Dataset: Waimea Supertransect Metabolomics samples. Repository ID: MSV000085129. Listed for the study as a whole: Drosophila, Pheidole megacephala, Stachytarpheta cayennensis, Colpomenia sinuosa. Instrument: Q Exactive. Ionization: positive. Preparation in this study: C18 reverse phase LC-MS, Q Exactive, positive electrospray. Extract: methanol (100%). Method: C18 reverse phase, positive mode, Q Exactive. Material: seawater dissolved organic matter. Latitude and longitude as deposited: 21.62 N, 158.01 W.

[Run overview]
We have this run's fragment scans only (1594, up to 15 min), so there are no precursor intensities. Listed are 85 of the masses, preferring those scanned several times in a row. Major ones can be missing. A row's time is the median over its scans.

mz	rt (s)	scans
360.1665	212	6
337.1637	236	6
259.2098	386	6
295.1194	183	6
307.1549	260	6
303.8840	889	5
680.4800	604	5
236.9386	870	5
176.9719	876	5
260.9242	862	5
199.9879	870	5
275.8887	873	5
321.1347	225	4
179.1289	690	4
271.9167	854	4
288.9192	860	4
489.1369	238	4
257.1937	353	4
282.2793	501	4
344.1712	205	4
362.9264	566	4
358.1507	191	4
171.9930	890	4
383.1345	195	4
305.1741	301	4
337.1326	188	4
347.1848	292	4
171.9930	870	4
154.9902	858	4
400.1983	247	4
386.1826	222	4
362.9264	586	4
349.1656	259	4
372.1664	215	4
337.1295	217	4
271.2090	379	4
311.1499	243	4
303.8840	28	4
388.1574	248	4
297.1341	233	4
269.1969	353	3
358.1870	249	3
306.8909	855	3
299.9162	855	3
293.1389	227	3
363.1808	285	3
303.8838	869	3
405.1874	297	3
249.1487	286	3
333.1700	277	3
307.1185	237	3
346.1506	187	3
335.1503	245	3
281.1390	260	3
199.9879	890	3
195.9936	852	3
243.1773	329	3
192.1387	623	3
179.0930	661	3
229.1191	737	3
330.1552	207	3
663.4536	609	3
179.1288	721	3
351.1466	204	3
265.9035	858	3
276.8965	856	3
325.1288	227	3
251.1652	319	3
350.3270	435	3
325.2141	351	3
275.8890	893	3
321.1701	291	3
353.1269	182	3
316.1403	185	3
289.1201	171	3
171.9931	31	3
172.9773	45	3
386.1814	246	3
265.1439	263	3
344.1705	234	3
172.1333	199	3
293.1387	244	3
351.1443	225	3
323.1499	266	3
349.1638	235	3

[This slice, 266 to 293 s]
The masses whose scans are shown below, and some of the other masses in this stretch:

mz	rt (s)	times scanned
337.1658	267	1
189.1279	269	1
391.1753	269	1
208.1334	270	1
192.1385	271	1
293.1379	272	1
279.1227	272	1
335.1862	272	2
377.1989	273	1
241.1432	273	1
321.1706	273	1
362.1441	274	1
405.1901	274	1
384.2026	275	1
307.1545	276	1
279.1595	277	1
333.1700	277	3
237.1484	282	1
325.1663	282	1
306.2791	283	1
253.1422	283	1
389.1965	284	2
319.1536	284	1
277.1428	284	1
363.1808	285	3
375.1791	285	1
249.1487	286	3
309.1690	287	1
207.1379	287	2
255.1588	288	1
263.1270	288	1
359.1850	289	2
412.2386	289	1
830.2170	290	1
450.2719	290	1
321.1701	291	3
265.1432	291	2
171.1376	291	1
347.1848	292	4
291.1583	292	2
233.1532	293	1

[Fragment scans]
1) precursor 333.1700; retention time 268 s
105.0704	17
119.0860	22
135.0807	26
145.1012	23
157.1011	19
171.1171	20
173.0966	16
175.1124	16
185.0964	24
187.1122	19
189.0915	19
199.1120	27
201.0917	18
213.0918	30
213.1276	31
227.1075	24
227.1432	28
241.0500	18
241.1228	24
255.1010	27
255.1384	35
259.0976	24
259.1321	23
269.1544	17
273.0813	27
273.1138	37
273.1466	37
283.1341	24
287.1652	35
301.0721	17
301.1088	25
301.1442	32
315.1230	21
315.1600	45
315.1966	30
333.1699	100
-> The ion is C19H25O5+. Estimated probability 1.00.
Peaks:
105.0704 = C8H9+
119.0860 = C9H11+
135.0807 = C9H11O+ (loss of C10H14O4)
145.1012 = C11H13+ (loss of C8H12O5)
157.1011 = C12H13+ (loss of C7H12O5)
171.1171 = C13H15+ (loss of C6H10O5)
173.0966 = C12H13O+ (loss of C7H12O4)
175.1124 = C12H15O+ (loss of C7H10O4)
185.0964 = C13H13O+ (loss of C6H12O4)
187.1122 = C13H15O+ (loss of C6H10O4)
189.0915 = C12H13O2+ (loss of C7H12O3)
199.1120 = C14H15O+ (loss of C5H10O4)
201.0917 = C13H13O2+ (loss of C6H12O3)
213.0918 = C14H13O2+ (loss of C5H12O3)
213.1276 = C15H17O+ (loss of C4H8O4)
227.1075 = C15H15O2+ (loss of C4H10O3)
227.1432 = C16H19O+ (loss of C3H6O4)
241.1228 = C16H17O2+ (loss of C3H8O3)
255.1010 = C16H15O3+
255.1384 = C17H19O2+ (loss of C2H6O3)
259.0976 = C15H15O4+ (loss of C4H10O)
259.1321 = C16H19O3+ (loss of C3H6O2)
269.1544 = C18H21O2+ (loss of CH2O2 + H2O)
273.1138 = C16H17O4+ (loss of C3H8O)
283.1341 = C18H19O3+
287.1652 = C18H23O3+ (loss of CH2O2)
301.1442 = C18H21O4+ (loss of CH4O)
315.1600 = C19H23O4+ (loss of H2O)
333.1699 = C19H25O5+ (precursor)

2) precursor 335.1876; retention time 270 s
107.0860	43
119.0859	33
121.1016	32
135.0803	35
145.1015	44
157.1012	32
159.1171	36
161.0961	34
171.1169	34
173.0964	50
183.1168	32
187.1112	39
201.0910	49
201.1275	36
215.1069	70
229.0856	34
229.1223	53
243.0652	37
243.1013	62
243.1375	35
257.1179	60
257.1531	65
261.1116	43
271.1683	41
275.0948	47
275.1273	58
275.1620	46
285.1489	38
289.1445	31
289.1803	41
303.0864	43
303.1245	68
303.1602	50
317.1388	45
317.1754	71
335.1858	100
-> The ion is C19H27O5+. Estimated probability 0.99.
Peaks:
107.0860 = C8H11+
119.0859 = C9H11+
121.1016 = C9H13+
135.0803 = C9H11O+
145.1015 = C11H13+ (loss of C8H14O5)
157.1012 = C12H13+ (loss of C7H14O5)
159.1171 = C12H15+ (loss of C7H12O5)
161.0961 = C11H13O+ (loss of C8H14O4)
171.1169 = C13H15+ (loss of C6H12O5)
173.0964 = C12H13O+ (loss of C7H14O4)
183.1168 = C14H15+ (loss of C5H12O5)
187.1112 = C13H15O+ (loss of C6H12O4)
201.0910 = C13H13O2+ (loss of C6H14O3)
201.1275 = C14H17O+ (loss of C5H10O4)
215.1069 = C14H15O2+ (loss of C5H12O3)
229.1223 = C15H17O2+ (loss of C4H10O3)
243.1375 = C16H19O2+ (loss of C3H8O3)
257.1179 = C16H17O3+
257.1531 = C17H21O2+ (loss of C2H6O3)
261.1116 = C15H17O4+ (loss of C4H10O)
271.1683 = C18H23O2+ (loss of CH2O2 + H2O)
275.1273 = C16H19O4+ (loss of C3H8O)
285.1489 = C18H21O3+
289.1445 = C17H21O4+ (loss of C2H6O)
289.1803 = C18H25O3+ (loss of CH2O2)
303.1602 = C18H23O4+ (loss of CH4O)
317.1754 = C19H25O4+ (loss of H2O)
335.1858 = C19H27O5+ (precursor)

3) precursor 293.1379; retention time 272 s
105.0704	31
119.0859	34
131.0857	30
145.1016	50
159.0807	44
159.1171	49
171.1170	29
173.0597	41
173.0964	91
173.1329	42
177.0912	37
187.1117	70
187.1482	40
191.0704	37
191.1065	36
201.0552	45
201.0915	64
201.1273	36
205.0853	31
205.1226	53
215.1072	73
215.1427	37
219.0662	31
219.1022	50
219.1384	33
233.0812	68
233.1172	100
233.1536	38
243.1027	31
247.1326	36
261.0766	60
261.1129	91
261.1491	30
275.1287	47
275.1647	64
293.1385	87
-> The ion is C16H21O5+. Estimated probability 1.00.
Peaks:
105.0704 = C8H9+ (loss of C8H12O5)
119.0859 = C9H11+ (loss of C7H10O5)
131.0857 = C10H11+ (loss of C6H10O5)
145.1016 = C11H13+ (loss of C5H8O5)
159.0807 = C11H11O+ (loss of C5H10O4)
159.1171 = C12H15+ (loss of C4H6O5)
171.1170 = C13H15+ (loss of C3H6O5)
173.0597 = C11H9O2+ (loss of C5H12O3)
173.0964 = C12H13O+ (loss of C4H8O4)
173.1329 = C13H17+ (loss of C3H4O5)
177.0912 = C11H13O2+ (loss of C5H8O3)
187.1117 = C13H15O+ (loss of C3H6O4)
187.1482 = C14H19+ (loss of C2H2O5)
191.0704 = C11H11O3+ (loss of C5H10O2)
191.1065 = C12H15O2+ (loss of C4H6O3)
201.0915 = C13H13O2+ (loss of C3H8O3)
201.1273 = C14H17O+ (loss of C2H4O4)
205.0853 = C12H13O3+ (loss of C4H8O2)
205.1226 = C13H17O2+ (loss of C3H4O3)
215.1072 = C14H15O2+ (loss of C2H6O3)
215.1427 = C15H19O+ (loss of CH2O4)
219.0662 = C12H11O4+ (loss of C4H10O)
219.1022 = C13H15O3+ (loss of C3H6O2)
219.1384 = C14H19O2+ (loss of C2H2O3)
233.0812 = C13H13O4+ (loss of C3H8O)
233.1172 = C14H17O3+ (loss of C2H4O2)
243.1027 = C15H15O3+
247.1326 = C15H19O3+ (loss of CH2O2)
261.1129 = C15H17O4+ (loss of CH4O)
275.1287 = C16H19O4+ (loss of H2O)
293.1385 = C16H21O5+ (precursor)

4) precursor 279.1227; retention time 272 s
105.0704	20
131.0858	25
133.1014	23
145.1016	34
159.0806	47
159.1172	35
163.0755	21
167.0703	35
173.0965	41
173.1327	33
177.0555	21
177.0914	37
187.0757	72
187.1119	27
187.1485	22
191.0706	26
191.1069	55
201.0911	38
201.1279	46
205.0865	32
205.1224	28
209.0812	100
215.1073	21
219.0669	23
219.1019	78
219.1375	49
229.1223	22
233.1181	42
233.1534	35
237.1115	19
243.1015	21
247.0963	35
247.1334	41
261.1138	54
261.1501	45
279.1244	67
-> The ion is C15H19O5+. Estimated probability 1.00.
Peaks:
105.0704 = C8H9+ (loss of C7H10O5)
131.0858 = C10H11+ (loss of C5H8O5)
133.1014 = C10H13+ (loss of C5H6O5)
145.1016 = C11H13+ (loss of C4H6O5)
159.0806 = C11H11O+ (loss of C4H8O4)
159.1172 = C12H15+ (loss of C3H4O5)
163.0755 = C10H11O2+ (loss of C5H8O3)
167.0703 = C9H11O3+ (loss of C6H8O2)
173.0965 = C12H13O+ (loss of C3H6O4)
173.1327 = C13H17+ (loss of C2H2O5)
177.0555 = C10H9O3+ (loss of C5H10O2)
177.0914 = C11H13O2+ (loss of C4H6O3)
187.0757 = C12H11O2+ (loss of C3H8O3)
187.1119 = C13H15O+ (loss of C2H4O4)
191.0706 = C11H11O3+ (loss of C4H8O2)
191.1069 = C12H15O2+ (loss of C3H4O3)
201.0911 = C13H13O2+ (loss of C2H6O3)
201.1279 = C14H17O+ (loss of CH2O4)
205.0865 = C12H13O3+ (loss of C3H6O2)
205.1224 = C13H17O2+ (loss of C2H2O3)
209.0812 = C11H13O4+ (loss of C4H6O)
215.1073 = C14H15O2+ (loss of CH2O2 + H2O)
219.0669 = C12H11O4+ (loss of C3H8O)
219.1019 = C13H15O3+ (loss of C2H4O2)
233.1181 = C14H17O3+ (loss of CH2O2)
237.1115 = C13H17O4+ (loss of C2H2O)
243.1015 = C15H15O3+ (loss of 2 H2O)
247.0963 = C14H15O4+ (loss of CH4O)
261.1138 = C15H17O4+ (loss of H2O)
279.1244 = C15H19O5+ (precursor)

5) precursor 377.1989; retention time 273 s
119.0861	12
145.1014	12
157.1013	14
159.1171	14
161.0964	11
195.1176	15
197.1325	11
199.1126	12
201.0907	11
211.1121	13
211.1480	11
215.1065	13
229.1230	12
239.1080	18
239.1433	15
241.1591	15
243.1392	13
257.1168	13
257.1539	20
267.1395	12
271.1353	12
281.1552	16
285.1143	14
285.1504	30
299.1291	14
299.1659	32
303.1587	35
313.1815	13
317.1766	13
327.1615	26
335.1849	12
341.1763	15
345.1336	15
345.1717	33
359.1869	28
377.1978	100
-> Best ion formula, uncertain: C21H29O6+. Estimated probability 0.80.
Peaks:
119.0861 = C9H11+
145.1014 = C11H13+
157.1013 = C12H13+
159.1171 = C12H15+
161.0964 = C11H13O+
195.1176 = C15H15+ (loss of C6H14O6)
197.1325 = C15H17+ (loss of C6H12O6)
199.1126 = C14H15O+ (loss of C7H14O5)
201.0907 = C13H13O2+ (loss of C8H16O4)
211.1121 = C15H15O+ (loss of C6H14O5)
211.1480 = C16H19+ (loss of C5H10O6)
215.1065 = C14H15O2+ (loss of C7H14O4)
229.1230 = C15H17O2+ (loss of C6H12O4)
239.1433 = C17H19O+ (loss of C4H10O5)
241.1591 = C17H21O+ (loss of C4H8O5)
243.1392 = C16H19O2+ (loss of C5H10O4)
257.1168 = C16H17O3+ (loss of C5H12O3)
257.1539 = C17H21O2+ (loss of C4H8O4)
267.1395 = C18H19O2+
271.1353 = C17H19O3+ (loss of C4H10O3)
281.1552 = C19H21O2+
285.1504 = C18H21O3+ (loss of C3H8O3)
299.1291 = C18H19O4+
299.1659 = C19H23O3+ (loss of C2H6O3)
303.1587 = C18H23O4+ (loss of C3H6O2)
313.1815 = C20H25O3+ (loss of CH2O2 + H2O)
317.1766 = C19H25O4+ (loss of C2H4O2)
327.1615 = C20H23O4+
335.1849 = C19H27O5+ (loss of C2H2O)
341.1763 = C21H25O4+ (loss of 2 H2O)
345.1717 = C20H25O5+ (loss of CH4O)
359.1869 = C21H27O5+ (loss of H2O)
377.1978 = C21H29O6+ (precursor)

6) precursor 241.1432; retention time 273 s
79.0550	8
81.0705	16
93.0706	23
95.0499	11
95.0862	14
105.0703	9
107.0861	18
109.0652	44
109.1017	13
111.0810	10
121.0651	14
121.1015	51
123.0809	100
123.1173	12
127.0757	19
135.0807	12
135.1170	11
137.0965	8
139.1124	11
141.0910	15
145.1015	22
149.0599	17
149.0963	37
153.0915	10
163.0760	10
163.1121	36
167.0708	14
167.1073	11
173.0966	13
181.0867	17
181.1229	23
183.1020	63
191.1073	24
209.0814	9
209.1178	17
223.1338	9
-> The ion is C13H21O4+. Estimated probability 1.00.
Peaks:
79.0550 = C6H7+ (loss of C7H14O4)
81.0705 = C6H9+ (loss of C7H12O4)
93.0706 = C7H9+ (loss of C6H12O4)
95.0499 = C6H7O+ (loss of C7H14O3)
95.0862 = C7H11+ (loss of C6H10O4)
105.0703 = C8H9+ (loss of C5H12O4)
107.0861 = C8H11+ (loss of C5H10O4)
109.0652 = C7H9O+ (loss of C6H12O3)
109.1017 = C8H13+ (loss of C5H8O4)
111.0810 = C7H11O+ (loss of C6H10O3)
121.0651 = C8H9O+ (loss of C5H12O3)
121.1015 = C9H13+ (loss of C4H8O4)
123.0809 = C8H11O+ (loss of C5H10O3)
123.1173 = C9H15+ (loss of C4H6O4)
127.0757 = C7H11O2+ (loss of C6H10O2)
135.0807 = C9H11O+ (loss of C4H10O3)
135.1170 = C10H15+ (loss of C3H6O4)
137.0965 = C9H13O+ (loss of C4H8O3)
139.1124 = C9H15O+ (loss of C4H6O3)
141.0910 = C8H13O2+ (loss of C5H8O2)
145.1015 = C11H13+
149.0963 = C10H13O+ (loss of C3H8O3)
153.0915 = C9H13O2+ (loss of C4H8O2)
163.0760 = C10H11O2+
163.1121 = C11H15O+ (loss of C2H6O3)
167.0708 = C9H11O3+ (loss of C4H10O)
167.1073 = C10H15O2+ (loss of C3H6O2)
173.0966 = C12H13O+
181.0867 = C10H13O3+ (loss of C3H8O)
181.1229 = C11H17O2+ (loss of C2H4O2)
183.1020 = C10H15O3+ (loss of C3H6O)
191.1073 = C12H15O2+
209.1178 = C12H17O3+ (loss of CH4O)
223.1338 = C13H19O3+ (loss of H2O)

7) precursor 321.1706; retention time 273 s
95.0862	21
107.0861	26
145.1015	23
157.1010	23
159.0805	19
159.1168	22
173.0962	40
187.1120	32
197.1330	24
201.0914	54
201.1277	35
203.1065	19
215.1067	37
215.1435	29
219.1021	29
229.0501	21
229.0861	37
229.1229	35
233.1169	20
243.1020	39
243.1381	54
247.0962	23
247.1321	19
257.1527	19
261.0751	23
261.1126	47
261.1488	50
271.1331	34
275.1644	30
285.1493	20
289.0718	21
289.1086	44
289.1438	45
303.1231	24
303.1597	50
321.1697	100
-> The ion is C18H25O5+. Estimated probability 1.00.
Peaks:
95.0862 = C7H11+
107.0861 = C8H11+
145.1015 = C11H13+ (loss of C7H12O5)
157.1010 = C12H13+ (loss of C6H12O5)
159.0805 = C11H11O+ (loss of C7H14O4)
159.1168 = C12H15+ (loss of C6H10O5)
173.0962 = C12H13O+ (loss of C6H12O4)
187.1120 = C13H15O+ (loss of C5H10O4)
197.1330 = C15H17+ (loss of C3H8O5)
201.0914 = C13H13O2+ (loss of C5H12O3)
201.1277 = C14H17O+ (loss of C4H8O4)
203.1065 = C13H15O2+ (loss of C5H10O3)
215.1067 = C14H15O2+ (loss of C4H10O3)
215.1435 = C15H19O+ (loss of C3H6O4)
219.1021 = C13H15O3+ (loss of C5H10O2)
229.1229 = C15H17O2+ (loss of C3H8O3)
233.1169 = C14H17O3+ (loss of C4H8O2)
243.1020 = C15H15O3+
243.1381 = C16H19O2+ (loss of C2H6O3)
247.0962 = C14H15O4+ (loss of C4H10O)
247.1321 = C15H19O3+ (loss of C3H6O2)
257.1527 = C17H21O2+ (loss of CH2O2 + H2O)
261.1126 = C15H17O4+ (loss of C3H8O)
261.1488 = C16H21O3+ (loss of C2H4O2)
271.1331 = C17H19O3+
275.1644 = C17H23O3+ (loss of CH2O2)
285.1493 = C18H21O3+ (loss of 2 H2O)
289.1438 = C17H21O4+ (loss of CH4O)
303.1597 = C18H23O4+ (loss of H2O)
321.1697 = C18H25O5+ (precursor)

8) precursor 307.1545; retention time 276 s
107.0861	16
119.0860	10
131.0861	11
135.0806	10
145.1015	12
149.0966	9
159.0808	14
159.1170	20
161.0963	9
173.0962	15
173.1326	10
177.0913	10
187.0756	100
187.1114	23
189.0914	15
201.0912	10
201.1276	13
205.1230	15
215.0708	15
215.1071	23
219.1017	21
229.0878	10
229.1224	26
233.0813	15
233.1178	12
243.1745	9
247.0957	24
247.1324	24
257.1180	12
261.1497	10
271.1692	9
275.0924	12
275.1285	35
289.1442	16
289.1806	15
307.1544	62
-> The ion is C17H23O5+. Estimated probability 1.00.
Peaks:
107.0861 = C8H11+
119.0860 = C9H11+ (loss of C8H12O5)
131.0861 = C10H11+ (loss of C7H12O5)
135.0806 = C9H11O+ (loss of C8H12O4)
145.1015 = C11H13+ (loss of C6H10O5)
149.0966 = C10H13O+ (loss of C7H10O4)
159.0808 = C11H11O+ (loss of C6H12O4)
159.1170 = C12H15+ (loss of C5H8O5)
161.0963 = C11H13O+ (loss of C6H10O4)
173.0962 = C12H13O+ (loss of C5H10O4)
173.1326 = C13H17+ (loss of C4H6O5)
177.0913 = C11H13O2+ (loss of C6H10O3)
187.0756 = C12H11O2+ (loss of C5H12O3)
187.1114 = C13H15O+ (loss of C4H8O4)
189.0914 = C12H13O2+ (loss of C5H10O3)
201.0912 = C13H13O2+ (loss of C4H10O3)
201.1276 = C14H17O+ (loss of C3H6O4)
205.1230 = C13H17O2+ (loss of C4H6O3)
215.1071 = C14H15O2+ (loss of C3H8O3)
219.1017 = C13H15O3+ (loss of C4H8O2)
229.0878 = C14H13O3+
229.1224 = C15H17O2+ (loss of C2H6O3)
233.0813 = C13H13O4+ (loss of C4H10O)
233.1178 = C14H17O3+ (loss of C3H6O2)
247.0957 = C14H15O4+ (loss of C3H8O)
247.1324 = C15H19O3+ (loss of C2H4O2)
257.1180 = C16H17O3+
261.1497 = C16H21O3+ (loss of CH2O2)
275.1285 = C16H19O4+ (loss of CH4O)
289.1442 = C17H21O4+ (loss of H2O)
307.1544 = C17H23O5+ (precursor)

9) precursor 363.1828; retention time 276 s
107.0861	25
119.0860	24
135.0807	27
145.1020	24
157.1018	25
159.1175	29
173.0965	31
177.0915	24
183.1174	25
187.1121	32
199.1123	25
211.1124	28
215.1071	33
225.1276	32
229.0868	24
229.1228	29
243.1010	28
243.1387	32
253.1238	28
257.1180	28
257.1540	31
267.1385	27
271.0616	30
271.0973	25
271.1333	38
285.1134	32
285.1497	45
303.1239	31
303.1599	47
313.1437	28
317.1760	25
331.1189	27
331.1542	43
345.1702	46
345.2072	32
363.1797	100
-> Likely formula C20H26O6 ([M+H]+, ion C20H27O6+). Estimated probability 0.87.
Peaks:
107.0861 = C8H11+
119.0860 = C9H11+
135.0807 = C9H11O+
145.1020 = C11H13+
157.1018 = C12H13+
159.1175 = C12H15+
173.0965 = C12H13O+ (loss of C8H14O5)
177.0915 = C11H13O2+ (loss of C9H14O4)
183.1174 = C14H15+ (loss of C6H12O6)
187.1121 = C13H15O+ (loss of C7H12O5)
199.1123 = C14H15O+ (loss of C6H12O5)
211.1124 = C15H15O+ (loss of C5H12O5)
215.1071 = C14H15O2+ (loss of C6H12O4)
225.1276 = C16H17O+ (loss of C4H10O5)
229.0868 = C14H13O3+ (loss of C6H14O3)
229.1228 = C15H17O2+ (loss of C5H10O4)
243.1010 = C15H15O3+ (loss of C5H12O3)
243.1387 = C16H19O2+ (loss of C4H8O4)
253.1238 = C17H17O2+
257.1180 = C16H17O3+ (loss of C4H10O3)
257.1540 = C17H21O2+ (loss of C3H6O4)
267.1385 = C18H19O2+
271.1333 = C17H19O3+ (loss of C3H8O3)
285.1134 = C17H17O4+
285.1497 = C18H21O3+ (loss of C2H6O3)
303.1239 = C17H19O5+ (loss of C3H8O)
303.1599 = C18H23O4+ (loss of C2H4O2)
313.1437 = C19H21O4+
317.1760 = C19H25O4+ (loss of CH2O2)
331.1542 = C19H23O5+ (loss of CH4O)
345.1702 = C20H25O5+ (loss of H2O)
363.1797 = C20H27O6+ (precursor)

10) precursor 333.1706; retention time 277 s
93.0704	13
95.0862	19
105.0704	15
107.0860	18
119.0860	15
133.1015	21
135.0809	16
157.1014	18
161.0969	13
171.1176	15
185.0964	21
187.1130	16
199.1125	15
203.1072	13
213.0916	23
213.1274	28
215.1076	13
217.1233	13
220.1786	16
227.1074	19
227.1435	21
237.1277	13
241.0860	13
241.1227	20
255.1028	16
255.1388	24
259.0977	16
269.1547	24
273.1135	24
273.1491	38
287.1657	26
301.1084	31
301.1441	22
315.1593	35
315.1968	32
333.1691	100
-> The ion is C19H25O5+. Estimated probability 0.98.
Peaks:
93.0704 = C7H9+
95.0862 = C7H11+
105.0704 = C8H9+
107.0860 = C8H11+
119.0860 = C9H11+
133.1015 = C10H13+
135.0809 = C9H11O+ (loss of C10H14O4)
157.1014 = C12H13+ (loss of C7H12O5)
161.0969 = C11H13O+ (loss of C8H12O4)
171.1176 = C13H15+ (loss of C6H10O5)
185.0964 = C13H13O+ (loss of C6H12O4)
187.1130 = C13H15O+ (loss of C6H10O4)
199.1125 = C14H15O+ (loss of C5H10O4)
203.1072 = C13H15O2+ (loss of C6H10O3)
213.0916 = C14H13O2+ (loss of C5H12O3)
213.1274 = C15H17O+ (loss of C4H8O4)
215.1076 = C14H15O2+ (loss of C5H10O3)
217.1233 = C14H17O2+ (loss of C5H8O3)
227.1074 = C15H15O2+ (loss of C4H10O3)
227.1435 = C16H19O+ (loss of C3H6O4)
237.1277 = C17H17O+
241.1227 = C16H17O2+ (loss of C3H8O3)
255.1028 = C16H15O3+
255.1388 = C17H19O2+ (loss of C2H6O3)
259.0977 = C15H15O4+ (loss of C4H10O)
269.1547 = C18H21O2+ (loss of CH2O2 + H2O)
273.1135 = C16H17O4+ (loss of C3H8O)
273.1491 = C17H21O3+ (loss of C2H4O2)
287.1657 = C18H23O3+ (loss of CH2O2)
301.1441 = C18H21O4+ (loss of CH4O)
315.1593 = C19H23O4+ (loss of H2O)
333.1691 = C19H25O5+ (precursor)

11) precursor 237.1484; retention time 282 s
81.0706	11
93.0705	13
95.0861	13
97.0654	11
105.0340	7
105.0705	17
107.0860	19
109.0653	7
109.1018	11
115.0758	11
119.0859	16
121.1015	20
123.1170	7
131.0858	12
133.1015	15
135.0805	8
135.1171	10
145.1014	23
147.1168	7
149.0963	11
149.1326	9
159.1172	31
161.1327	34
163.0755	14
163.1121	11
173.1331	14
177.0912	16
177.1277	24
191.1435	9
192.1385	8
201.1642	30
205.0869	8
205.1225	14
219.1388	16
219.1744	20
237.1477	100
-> The ion is C14H21O3+. Estimated probability 1.00.
Peaks:
81.0706 = C6H9+ (loss of C8H12O3)
93.0705 = C7H9+ (loss of C7H12O3)
95.0861 = C7H11+ (loss of C7H10O3)
97.0654 = C6H9O+ (loss of C8H12O2)
105.0340 = C7H5O+ (loss of C7H16O2)
105.0705 = C8H9+ (loss of C6H12O3)
107.0860 = C8H11+ (loss of C6H10O3)
109.0653 = C7H9O+ (loss of C7H12O2)
109.1018 = C8H13+ (loss of C6H8O3)
115.0758 = C6H11O2+ (loss of C8H10O)
119.0859 = C9H11+ (loss of C5H10O3)
121.1015 = C9H13+ (loss of C5H8O3)
123.1170 = C9H15+ (loss of C5H6O3)
131.0858 = C10H11+ (loss of C4H10O3)
133.1015 = C10H13+ (loss of C4H8O3)
135.0805 = C9H11O+ (loss of C5H10O2)
135.1171 = C10H15+ (loss of C4H6O3)
145.1014 = C11H13+ (loss of C3H8O3)
147.1168 = C11H15+ (loss of C3H6O3)
149.0963 = C10H13O+ (loss of C4H8O2)
149.1326 = C11H17+ (loss of C3H4O3)
159.1172 = C12H15+ (loss of C2H6O3)
161.1327 = C12H17+ (loss of C2H4O3)
163.0755 = C10H11O2+ (loss of C4H10O)
163.1121 = C11H15O+ (loss of C3H6O2)
173.1331 = C13H17+ (loss of CH2O2 + H2O)
177.0912 = C11H13O2+ (loss of C3H8O)
177.1277 = C12H17O+ (loss of C2H4O2)
191.1435 = C13H19O+ (loss of CH2O2)
205.1225 = C13H17O2+ (loss of CH4O)
219.1388 = C14H19O2+ (loss of H2O)
237.1477 = C14H21O3+ (precursor)

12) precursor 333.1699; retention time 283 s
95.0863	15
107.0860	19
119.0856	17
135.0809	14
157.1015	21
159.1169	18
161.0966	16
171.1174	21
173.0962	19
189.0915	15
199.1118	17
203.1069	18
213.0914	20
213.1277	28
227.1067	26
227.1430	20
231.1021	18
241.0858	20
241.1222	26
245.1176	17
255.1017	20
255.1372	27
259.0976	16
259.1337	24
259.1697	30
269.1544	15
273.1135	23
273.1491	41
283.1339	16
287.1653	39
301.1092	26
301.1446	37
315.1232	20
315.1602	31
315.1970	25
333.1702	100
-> The ion is C19H25O5+. Estimated probability 1.00.
Peaks:
95.0863 = C7H11+
107.0860 = C8H11+
119.0856 = C9H11+
135.0809 = C9H11O+ (loss of C10H14O4)
157.1015 = C12H13+ (loss of C7H12O5)
159.1169 = C12H15+ (loss of C7H10O5)
161.0966 = C11H13O+ (loss of C8H12O4)
171.1174 = C13H15+ (loss of C6H10O5)
173.0962 = C12H13O+ (loss of C7H12O4)
189.0915 = C12H13O2+ (loss of C7H12O3)
199.1118 = C14H15O+ (loss of C5H10O4)
203.1069 = C13H15O2+ (loss of C6H10O3)
213.0914 = C14H13O2+ (loss of C5H12O3)
213.1277 = C15H17O+ (loss of C4H8O4)
227.1067 = C15H15O2+ (loss of C4H10O3)
227.1430 = C16H19O+ (loss of C3H6O4)
231.1021 = C14H15O3+ (loss of C5H10O2)
241.1222 = C16H17O2+ (loss of C3H8O3)
245.1176 = C15H17O3+ (loss of C4H8O2)
255.1017 = C16H15O3+
255.1372 = C17H19O2+ (loss of C2H6O3)
259.0976 = C15H15O4+ (loss of C4H10O)
259.1337 = C16H19O3+ (loss of C3H6O2)
259.1697 = C17H23O2+ (loss of C2H2O3)
269.1544 = C18H21O2+ (loss of CH2O2 + H2O)
273.1135 = C16H17O4+ (loss of C3H8O)
273.1491 = C17H21O3+ (loss of C2H4O2)
283.1339 = C18H19O3+
287.1653 = C18H23O3+ (loss of CH2O2)
301.1446 = C18H21O4+ (loss of CH4O)
315.1602 = C19H23O4+ (loss of H2O)
333.1702 = C19H25O5+ (precursor)

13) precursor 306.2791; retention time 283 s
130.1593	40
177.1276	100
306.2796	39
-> Likely formula C20H35NO ([M+H]+, ion C20H36NO+). Estimated probability 0.78. Class: Benzene and substituted derivatives.
Peaks:
130.1593 = C8H20N+ (loss of C12H16O)
177.1276 = C12H17O+ (loss of C8H19N)
306.2796 = C20H36NO+ (precursor)
Chance of each structure for C20H35NO [M+H]+:
2-tert-butyl-6-[(dibutylamino)methyl]-4-methylphenol, CCCCN(CCCC)Cc1cc(C)cc(C(C)(C)C)c1O 0.34
2-tert-butyl-4-[(dibutylamino)methyl]-6-methylphenol, CCCCN(CCCC)Cc1cc(C)c(O)c(C(C)(C)C)c1 0.04
none of these 0.62

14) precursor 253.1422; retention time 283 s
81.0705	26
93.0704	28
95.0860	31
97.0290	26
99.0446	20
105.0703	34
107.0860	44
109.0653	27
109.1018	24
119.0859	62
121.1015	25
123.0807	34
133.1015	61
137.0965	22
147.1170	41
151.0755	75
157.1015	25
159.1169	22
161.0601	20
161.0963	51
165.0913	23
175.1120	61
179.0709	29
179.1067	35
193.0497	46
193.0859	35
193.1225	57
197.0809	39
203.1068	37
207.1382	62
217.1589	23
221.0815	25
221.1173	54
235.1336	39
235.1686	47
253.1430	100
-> The ion is C14H21O4+. Estimated probability 1.00.
Peaks:
81.0705 = C6H9+ (loss of C8H12O4)
93.0704 = C7H9+ (loss of C7H12O4)
95.0860 = C7H11+ (loss of C7H10O4)
97.0290 = C5H5O2+ (loss of C9H16O2)
99.0446 = C5H7O2+ (loss of C9H14O2)
105.0703 = C8H9+ (loss of C6H12O4)
107.0860 = C8H11+ (loss of C6H10O4)
109.0653 = C7H9O+ (loss of C7H12O3)
109.1018 = C8H13+ (loss of C6H8O4)
119.0859 = C9H11+ (loss of C5H10O4)
121.1015 = C9H13+ (loss of C5H8O4)
123.0807 = C8H11O+ (loss of C6H10O3)
133.1015 = C10H13+ (loss of C4H8O4)
137.0965 = C9H13O+ (loss of C5H8O3)
147.1170 = C11H15+ (loss of C3H6O4)
151.0755 = C9H11O2+ (loss of C5H10O2)
157.1015 = C12H13+
159.1169 = C12H15+ (loss of C2H6O4)
161.0963 = C11H13O+ (loss of C3H8O3)
165.0913 = C10H13O2+ (loss of C4H8O2)
175.1120 = C12H15O+ (loss of C2H6O3)
179.0709 = C10H11O3+ (loss of C4H10O)
179.1067 = C11H15O2+ (loss of C3H6O2)
193.0859 = C11H13O3+ (loss of C3H8O)
193.1225 = C12H17O2+ (loss of C2H4O2)
197.0809 = C10H13O4+ (loss of C4H8)
203.1068 = C13H15O2+
207.1382 = C13H19O2+ (loss of CH2O2)
221.1173 = C13H17O3+ (loss of CH4O)
235.1336 = C14H19O3+ (loss of H2O)
253.1430 = C14H21O4+ (precursor)

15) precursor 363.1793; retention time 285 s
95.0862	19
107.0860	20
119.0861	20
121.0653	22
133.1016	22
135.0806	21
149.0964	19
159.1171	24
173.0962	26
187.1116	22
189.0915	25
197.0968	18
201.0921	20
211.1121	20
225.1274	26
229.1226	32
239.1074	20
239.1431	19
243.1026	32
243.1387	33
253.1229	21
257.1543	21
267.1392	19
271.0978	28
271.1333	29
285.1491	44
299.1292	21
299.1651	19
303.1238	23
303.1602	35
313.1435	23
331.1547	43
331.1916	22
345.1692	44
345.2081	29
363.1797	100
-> Likely formula C20H26O6 ([M+H]+, ion C20H27O6+). Estimated probability 0.79.
Peaks:
95.0862 = C7H11+
107.0860 = C8H11+
119.0861 = C9H11+
121.0653 = C8H9O+
133.1016 = C10H13+
135.0806 = C9H11O+
149.0964 = C10H13O+
159.1171 = C12H15+
173.0962 = C12H13O+ (loss of C8H14O5)
187.1116 = C13H15O+ (loss of C7H12O5)
189.0915 = C12H13O2+ (loss of C8H14O4)
197.0968 = C14H13O+ (loss of C6H14O5)
201.0921 = C13H13O2+ (loss of C7H14O4)
211.1121 = C15H15O+ (loss of C5H12O5)
225.1274 = C16H17O+ (loss of C4H10O5)
229.1226 = C15H17O2+ (loss of C5H10O4)
239.1431 = C17H19O+ (loss of C3H8O5)
243.1026 = C15H15O3+ (loss of C5H12O3)
243.1387 = C16H19O2+ (loss of C4H8O4)
253.1229 = C17H17O2+
257.1543 = C17H21O2+ (loss of C3H6O4)
267.1392 = C18H19O2+
271.1333 = C17H19O3+ (loss of C3H8O3)
285.1491 = C18H21O3+ (loss of C2H6O3)
299.1292 = C18H19O4+
299.1651 = C19H23O3+ (loss of CH2O2 + H2O)
303.1238 = C17H19O5+ (loss of C3H8O)
303.1602 = C18H23O4+ (loss of C2H4O2)
313.1435 = C19H21O4+
331.1547 = C19H23O5+ (loss of CH4O)
345.1692 = C20H25O5+ (loss of H2O)
363.1797 = C20H27O6+ (precursor)

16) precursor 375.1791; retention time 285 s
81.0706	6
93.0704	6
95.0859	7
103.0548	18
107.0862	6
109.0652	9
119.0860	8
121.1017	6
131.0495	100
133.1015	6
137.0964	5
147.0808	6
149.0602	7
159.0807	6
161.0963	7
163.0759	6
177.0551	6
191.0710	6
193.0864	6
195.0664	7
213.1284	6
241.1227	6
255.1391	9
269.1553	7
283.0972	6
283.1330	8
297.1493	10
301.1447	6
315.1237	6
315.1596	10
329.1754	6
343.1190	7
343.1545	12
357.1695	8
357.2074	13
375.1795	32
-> The ion is C21H27O6+. Estimated probability 1.00. Class: Prenol lipids.
Peaks:
81.0706 = C6H9+
93.0704 = C7H9+
95.0859 = C7H11+
103.0548 = C8H7+
107.0862 = C8H11+
109.0652 = C7H9O+
119.0860 = C9H11+
121.1017 = C9H13+
131.0495 = C9H7O+
133.1015 = C10H13+
137.0964 = C9H13O+
147.0808 = C10H11O+
149.0602 = C9H9O2+
159.0807 = C11H11O+
161.0963 = C11H13O+
163.0759 = C10H11O2+
177.0551 = C10H9O3+ (loss of C11H18O3)
191.0710 = C11H11O3+ (loss of C10H16O3)
193.0864 = C11H13O3+ (loss of C10H14O3)
195.0664 = C10H11O4+ (loss of C11H16O2)
213.1284 = C15H17O+ (loss of C6H10O5)
241.1227 = C16H17O2+ (loss of C5H10O4)
255.1391 = C17H19O2+ (loss of C4H8O4)
269.1553 = C18H21O2+ (loss of C3H6O4)
283.1330 = C18H19O3+ (loss of C3H8O3)
297.1493 = C19H21O3+ (loss of C2H6O3)
301.1447 = C18H21O4+ (loss of C3H6O2)
315.1237 = C18H19O5+ (loss of C3H8O)
315.1596 = C19H23O4+ (loss of C2H4O2)
329.1754 = C20H25O4+ (loss of CH2O2)
343.1545 = C20H23O5+ (loss of CH4O)
357.1695 = C21H25O5+ (loss of H2O)
375.1795 = C21H27O6+ (precursor)

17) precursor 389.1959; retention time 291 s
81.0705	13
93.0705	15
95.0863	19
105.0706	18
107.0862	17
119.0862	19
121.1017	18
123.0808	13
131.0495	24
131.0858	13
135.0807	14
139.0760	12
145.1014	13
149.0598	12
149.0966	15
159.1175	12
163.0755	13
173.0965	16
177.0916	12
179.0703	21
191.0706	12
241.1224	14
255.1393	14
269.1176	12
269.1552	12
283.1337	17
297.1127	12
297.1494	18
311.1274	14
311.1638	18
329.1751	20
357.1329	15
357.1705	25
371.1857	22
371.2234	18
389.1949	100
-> The ion is C22H29O6+. Estimated probability 1.00.
Peaks:
81.0705 = C6H9+
93.0705 = C7H9+
95.0863 = C7H11+
105.0706 = C8H9+
107.0862 = C8H11+
119.0862 = C9H11+
121.1017 = C9H13+
123.0808 = C8H11O+
131.0495 = C9H7O+
131.0858 = C10H11+
135.0807 = C9H11O+
139.0760 = C8H11O2+
145.1014 = C11H13+
149.0598 = C9H9O2+
149.0966 = C10H13O+
159.1175 = C12H15+
163.0755 = C10H11O2+
173.0965 = C12H13O+
177.0916 = C11H13O2+
179.0703 = C10H11O3+
191.0706 = C11H11O3+ (loss of C11H18O3)
241.1224 = C16H17O2+ (loss of C6H12O4)
255.1393 = C17H19O2+ (loss of C5H10O4)
269.1176 = C17H17O3+ (loss of C5H12O3)
269.1552 = C18H21O2+ (loss of C4H8O4)
283.1337 = C18H19O3+ (loss of C4H10O3)
297.1494 = C19H21O3+ (loss of C3H8O3)
311.1274 = C19H19O4+
311.1638 = C20H23O3+ (loss of C2H6O3)
329.1751 = C20H25O4+ (loss of C2H4O2)
357.1705 = C21H25O5+ (loss of CH4O)
371.1857 = C22H27O5+ (loss of H2O)
389.1949 = C22H29O6+ (precursor)

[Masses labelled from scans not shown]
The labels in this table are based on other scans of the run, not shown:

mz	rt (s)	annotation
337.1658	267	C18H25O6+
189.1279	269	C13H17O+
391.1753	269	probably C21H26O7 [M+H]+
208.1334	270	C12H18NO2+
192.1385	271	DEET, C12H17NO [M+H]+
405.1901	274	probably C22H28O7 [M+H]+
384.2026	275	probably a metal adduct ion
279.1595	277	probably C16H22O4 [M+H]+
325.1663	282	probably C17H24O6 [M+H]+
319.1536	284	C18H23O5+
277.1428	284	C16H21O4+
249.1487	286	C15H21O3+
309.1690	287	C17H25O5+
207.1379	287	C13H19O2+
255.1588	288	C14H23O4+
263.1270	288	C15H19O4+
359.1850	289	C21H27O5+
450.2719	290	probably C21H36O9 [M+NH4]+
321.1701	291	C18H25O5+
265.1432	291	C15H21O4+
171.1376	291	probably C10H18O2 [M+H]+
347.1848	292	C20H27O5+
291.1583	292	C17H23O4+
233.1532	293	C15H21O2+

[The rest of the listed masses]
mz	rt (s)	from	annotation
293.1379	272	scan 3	C16H21O5+
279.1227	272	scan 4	C15H19O5+
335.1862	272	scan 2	C19H27O5+
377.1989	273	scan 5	tentatively C21H29O6+
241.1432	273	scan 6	C13H21O4+
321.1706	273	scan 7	C18H25O5+
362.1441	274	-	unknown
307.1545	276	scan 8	C17H23O5+
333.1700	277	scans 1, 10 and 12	C19H25O5+
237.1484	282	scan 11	C14H21O3+
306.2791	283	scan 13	probably C20H35NO [M+H]+
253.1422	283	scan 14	C14H21O4+
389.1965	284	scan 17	C22H29O6+
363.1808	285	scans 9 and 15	probably C20H26O6 [M+H]+
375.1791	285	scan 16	C21H27O6+
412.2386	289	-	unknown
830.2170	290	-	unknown